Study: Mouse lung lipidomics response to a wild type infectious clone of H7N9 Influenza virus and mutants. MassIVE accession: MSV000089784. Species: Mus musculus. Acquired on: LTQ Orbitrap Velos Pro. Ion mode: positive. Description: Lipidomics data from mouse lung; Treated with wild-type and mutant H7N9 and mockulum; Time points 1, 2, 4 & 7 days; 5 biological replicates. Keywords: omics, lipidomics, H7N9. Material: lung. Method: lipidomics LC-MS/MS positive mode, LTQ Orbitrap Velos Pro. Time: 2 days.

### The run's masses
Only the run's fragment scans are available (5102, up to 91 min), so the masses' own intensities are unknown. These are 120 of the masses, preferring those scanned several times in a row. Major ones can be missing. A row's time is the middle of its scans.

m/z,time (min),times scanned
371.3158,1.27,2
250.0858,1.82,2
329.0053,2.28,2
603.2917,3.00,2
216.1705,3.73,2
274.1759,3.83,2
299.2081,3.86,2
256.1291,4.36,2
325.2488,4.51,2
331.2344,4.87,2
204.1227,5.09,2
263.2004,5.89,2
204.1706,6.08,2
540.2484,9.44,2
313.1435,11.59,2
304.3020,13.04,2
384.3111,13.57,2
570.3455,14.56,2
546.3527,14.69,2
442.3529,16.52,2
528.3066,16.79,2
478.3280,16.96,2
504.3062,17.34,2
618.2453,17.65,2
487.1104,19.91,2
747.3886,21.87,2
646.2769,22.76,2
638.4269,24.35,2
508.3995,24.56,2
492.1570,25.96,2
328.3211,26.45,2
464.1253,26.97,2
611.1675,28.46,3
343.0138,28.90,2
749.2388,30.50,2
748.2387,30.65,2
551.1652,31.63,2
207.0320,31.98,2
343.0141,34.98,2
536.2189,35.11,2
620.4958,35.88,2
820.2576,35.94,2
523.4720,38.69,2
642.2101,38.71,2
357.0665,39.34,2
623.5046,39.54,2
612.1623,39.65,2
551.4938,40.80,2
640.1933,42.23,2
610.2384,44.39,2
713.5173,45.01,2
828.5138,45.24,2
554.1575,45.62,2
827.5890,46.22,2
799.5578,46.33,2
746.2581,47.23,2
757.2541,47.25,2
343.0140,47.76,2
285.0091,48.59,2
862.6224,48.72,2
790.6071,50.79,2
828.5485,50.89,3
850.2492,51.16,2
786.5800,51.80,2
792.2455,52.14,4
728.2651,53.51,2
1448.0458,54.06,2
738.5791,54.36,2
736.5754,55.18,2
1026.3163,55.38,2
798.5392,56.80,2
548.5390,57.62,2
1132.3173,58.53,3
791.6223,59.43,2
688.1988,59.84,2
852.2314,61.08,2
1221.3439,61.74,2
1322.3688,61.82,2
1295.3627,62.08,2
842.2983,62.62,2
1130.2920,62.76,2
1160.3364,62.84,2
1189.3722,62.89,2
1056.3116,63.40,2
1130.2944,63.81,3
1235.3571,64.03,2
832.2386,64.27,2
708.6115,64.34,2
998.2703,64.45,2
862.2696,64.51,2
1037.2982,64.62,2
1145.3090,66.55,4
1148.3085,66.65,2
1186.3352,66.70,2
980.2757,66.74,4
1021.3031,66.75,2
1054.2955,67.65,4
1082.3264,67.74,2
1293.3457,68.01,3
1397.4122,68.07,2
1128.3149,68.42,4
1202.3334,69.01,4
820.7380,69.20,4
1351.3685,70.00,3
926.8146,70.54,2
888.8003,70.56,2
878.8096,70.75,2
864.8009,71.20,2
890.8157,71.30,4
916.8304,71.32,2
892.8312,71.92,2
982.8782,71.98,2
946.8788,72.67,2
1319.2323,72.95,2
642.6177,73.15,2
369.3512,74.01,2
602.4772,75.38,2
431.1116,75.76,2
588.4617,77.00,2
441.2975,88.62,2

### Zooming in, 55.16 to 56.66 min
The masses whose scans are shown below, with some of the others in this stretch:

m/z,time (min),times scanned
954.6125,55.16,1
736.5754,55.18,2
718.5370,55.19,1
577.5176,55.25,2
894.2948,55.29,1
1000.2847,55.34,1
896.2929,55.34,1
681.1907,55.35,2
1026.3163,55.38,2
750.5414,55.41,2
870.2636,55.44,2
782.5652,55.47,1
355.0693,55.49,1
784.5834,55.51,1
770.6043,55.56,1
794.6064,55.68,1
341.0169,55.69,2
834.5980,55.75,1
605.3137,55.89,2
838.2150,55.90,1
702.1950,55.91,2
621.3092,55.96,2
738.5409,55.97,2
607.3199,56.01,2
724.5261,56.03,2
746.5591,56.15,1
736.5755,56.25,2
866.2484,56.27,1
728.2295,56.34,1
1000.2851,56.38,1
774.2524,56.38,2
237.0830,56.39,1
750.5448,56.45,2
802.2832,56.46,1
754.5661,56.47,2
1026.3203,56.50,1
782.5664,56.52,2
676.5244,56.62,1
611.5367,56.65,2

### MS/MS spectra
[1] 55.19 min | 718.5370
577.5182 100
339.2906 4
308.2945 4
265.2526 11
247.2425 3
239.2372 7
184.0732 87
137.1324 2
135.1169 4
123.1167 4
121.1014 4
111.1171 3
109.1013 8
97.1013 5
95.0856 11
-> Ion formula C39H77NO8P+; adduct and structure open. (p = 1.00). Class: Glycerophospholipids.
Peak formulas, by exact mass: 577.5182: C37H69O4+ | 308.2945: C20H38NO+ | 265.2526: C18H33O+ | 239.2372: C16H31O+ | 184.0732: C5H15NO4P+ | 135.1169: C10H15+ | 123.1167: C9H15+ | 109.1013: C8H13+ | 97.1013: C7H13+ | 95.0856: C7H11+

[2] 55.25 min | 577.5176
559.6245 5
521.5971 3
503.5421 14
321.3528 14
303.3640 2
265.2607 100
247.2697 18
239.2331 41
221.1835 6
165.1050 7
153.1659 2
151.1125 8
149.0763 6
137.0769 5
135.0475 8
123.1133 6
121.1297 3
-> Ion formula C37H69O4+; adduct and structure open. This scan alone may not settle the call.

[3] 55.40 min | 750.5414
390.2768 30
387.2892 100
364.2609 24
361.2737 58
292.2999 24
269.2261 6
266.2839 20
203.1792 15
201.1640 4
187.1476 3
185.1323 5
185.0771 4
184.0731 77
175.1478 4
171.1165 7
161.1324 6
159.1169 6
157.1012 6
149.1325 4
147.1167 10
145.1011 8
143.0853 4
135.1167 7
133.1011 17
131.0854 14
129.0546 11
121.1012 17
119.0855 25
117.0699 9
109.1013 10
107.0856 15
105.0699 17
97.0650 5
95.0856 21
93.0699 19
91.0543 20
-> Ion formula C43H77NO7P+; adduct and structure open. (p = 1.00).
Peak formulas, by exact mass: 390.2768: C20H41NO4P+ | 387.2892: C25H39O3+ | 364.2609: C18H39NO4P+ | 361.2737: C23H37O3+ | 292.2999: C20H38N+ | 269.2261: C20H29+ | 266.2839: C18H36N+ | 203.1792: C15H23+ | 201.1640: C15H21+ | 185.1323: C14H17+ | 184.0731: C5H15NO4P+ | 175.1478: C13H19+ | 171.1165: C13H15+ | 161.1324: C12H17+ | 159.1169: C12H15+ | 157.1012: C12H13+ | 147.1167: C11H15+ | 145.1011: C11H13+ | 135.1167: C10H15+ | 133.1011: C10H13+ | 131.0854: C10H11+ | 129.0546: C6H9O3+ | 121.1012: C9H13+ | 119.0855: C9H11+ | 117.0699: C9H9+ | 109.1013: C8H13+ | 107.0856: C8H11+ | 105.0699: C8H9+ | 97.0650: C6H9O+ | 95.0856: C7H11+ | 93.0699: C7H9+ | 91.0543: C7H7+

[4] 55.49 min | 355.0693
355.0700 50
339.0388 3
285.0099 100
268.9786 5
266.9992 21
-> Reads as siloxane background ion. (p = 0.95)

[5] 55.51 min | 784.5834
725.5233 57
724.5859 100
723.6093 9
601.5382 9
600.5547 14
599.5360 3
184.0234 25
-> A weak lead: PC 34:0, C42H84NO8P, [M+Na]+. Another ion of the same compound would help confirm this. (p = 0.62).
Peak formulas, by exact mass: 724.5859: C39H83NO8P+ (C3HNa lost) | 600.5547: C36H74NO5+ | 184.0234: C7H6NO5+

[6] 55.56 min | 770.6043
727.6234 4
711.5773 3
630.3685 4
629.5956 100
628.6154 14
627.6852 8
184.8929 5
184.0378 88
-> Ion formula probably C44H85NO7P+.

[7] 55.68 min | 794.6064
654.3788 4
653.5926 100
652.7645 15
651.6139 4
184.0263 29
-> Ion formula probably C46H85NO7P+.

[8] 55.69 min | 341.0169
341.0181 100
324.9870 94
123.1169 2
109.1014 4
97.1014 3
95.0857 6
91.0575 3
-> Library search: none. Candidate ion formulas, none certain: C10H13O11S+ 0.23. Fragments with one fitting formula: 95.0857 C7H11+.

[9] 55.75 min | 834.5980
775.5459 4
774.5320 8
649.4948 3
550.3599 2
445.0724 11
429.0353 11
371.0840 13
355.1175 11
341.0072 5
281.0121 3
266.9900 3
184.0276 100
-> Ion formula probably C48H85NO8P+. This scan alone may not settle the call. (p = 0.70).
Peak formulas, by exact mass: 184.0276: C8H9O3P+•

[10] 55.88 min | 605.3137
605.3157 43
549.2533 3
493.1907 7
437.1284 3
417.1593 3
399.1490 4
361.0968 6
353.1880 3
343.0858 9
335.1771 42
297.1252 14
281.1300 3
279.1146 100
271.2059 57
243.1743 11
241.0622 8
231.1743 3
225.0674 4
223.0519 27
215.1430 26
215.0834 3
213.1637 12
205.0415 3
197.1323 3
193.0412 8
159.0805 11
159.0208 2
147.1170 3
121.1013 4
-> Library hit: Bis (2,4-di-tert-butylphenyl) pentaerythritol diphosphite; C33H50O6P2; [M+H]+; CC(C)(C)c1ccc(OP2OCC3(CO2)COP(Oc2ccc(C(C)(C)C)cc2C(C)(C)C)OC3)c(C(C)(C)C)c1.
Peak formulas, by exact mass: 605.3157: C33H51O6P2+ precursor | 335.1771: C19H28O3P+ | 279.1146: C15H20O3P+ | 271.2059: C19H27O+ | 243.1743: C17H23O+ | 223.0519: C11H12O3P+ | 215.1430: C15H19O+ | 213.1637: C16H21+ | 159.0805: C11H11O+

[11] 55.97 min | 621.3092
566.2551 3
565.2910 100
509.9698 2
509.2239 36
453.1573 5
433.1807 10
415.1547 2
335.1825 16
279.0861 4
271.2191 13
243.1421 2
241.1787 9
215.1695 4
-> Ion formula C33H51O7P2+; adduct and structure open. This scan alone may not settle the call.

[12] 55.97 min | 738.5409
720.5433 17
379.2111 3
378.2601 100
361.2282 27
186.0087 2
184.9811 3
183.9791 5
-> Ion formula probably C42H77NO7P+. This scan alone may not settle the call.

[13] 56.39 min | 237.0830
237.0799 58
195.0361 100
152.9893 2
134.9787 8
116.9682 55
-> Reads as inorganic or metal-containing ion. (p = 0.93)

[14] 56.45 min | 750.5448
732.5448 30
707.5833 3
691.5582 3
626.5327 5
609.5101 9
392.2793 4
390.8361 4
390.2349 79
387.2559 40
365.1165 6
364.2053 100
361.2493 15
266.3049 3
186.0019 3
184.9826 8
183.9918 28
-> Ion formula probably C43H77NO7P+. This scan alone may not settle the call. (p = 0.81).
Peak formulas, by exact mass: 387.2559: C27H33NO+• | 361.2493: C19H38O4P+ | 183.9918: C7H5O4P+•

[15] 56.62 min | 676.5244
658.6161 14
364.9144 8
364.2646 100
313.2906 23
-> Likely formula C37H74NO7P ([M+H]+, ion C37H75NO7P+). (p = 0.72). Class: Glycerophospholipids. This scan alone may not settle the call.
Peak formulas, by exact mass: 364.2646: C25H34NO+

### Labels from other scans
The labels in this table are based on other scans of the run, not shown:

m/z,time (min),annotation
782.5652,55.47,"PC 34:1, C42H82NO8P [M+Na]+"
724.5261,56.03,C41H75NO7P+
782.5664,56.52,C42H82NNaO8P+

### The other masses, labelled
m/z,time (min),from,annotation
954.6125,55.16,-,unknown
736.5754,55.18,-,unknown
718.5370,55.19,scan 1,C39H77NO8P+
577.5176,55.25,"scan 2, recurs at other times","probably C37H69O4+ (perhaps background, or a peak's tail)"
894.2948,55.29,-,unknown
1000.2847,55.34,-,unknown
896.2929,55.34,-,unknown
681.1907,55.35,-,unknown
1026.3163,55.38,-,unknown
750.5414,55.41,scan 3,C43H77NO7P+
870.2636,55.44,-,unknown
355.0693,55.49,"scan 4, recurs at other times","probably a siloxane background ion (perhaps background, or a peak's tail)"
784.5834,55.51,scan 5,"tentatively PC 34:0, C42H84NO8P [M+Na]+"
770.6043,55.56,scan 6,tentatively C44H85NO7P+
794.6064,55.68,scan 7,tentatively C46H85NO7P+
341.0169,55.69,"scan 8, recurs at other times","unknown (perhaps background, or a peak's tail)"
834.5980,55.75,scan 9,tentatively C48H85NO8P+
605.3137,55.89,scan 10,"putatively Bis (2,4-di-tert-butylphenyl) pentaerythritol diphosphite, C33H50O6P2 [M+H]+, usually a lab contaminant"
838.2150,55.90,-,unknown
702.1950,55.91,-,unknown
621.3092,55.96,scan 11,probably C33H51O7P2+
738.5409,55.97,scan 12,tentatively C42H77NO7P+
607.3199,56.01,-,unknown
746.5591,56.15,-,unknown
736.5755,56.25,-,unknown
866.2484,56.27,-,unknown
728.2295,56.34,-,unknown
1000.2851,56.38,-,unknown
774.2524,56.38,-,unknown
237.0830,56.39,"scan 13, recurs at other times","probably an inorganic or metal-containing ion (perhaps background, or a peak's tail)"
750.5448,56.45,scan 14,tentatively C43H77NO7P+
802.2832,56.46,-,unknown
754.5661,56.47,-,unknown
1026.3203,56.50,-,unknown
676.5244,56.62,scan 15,probably C37H74NO7P [M+H]+
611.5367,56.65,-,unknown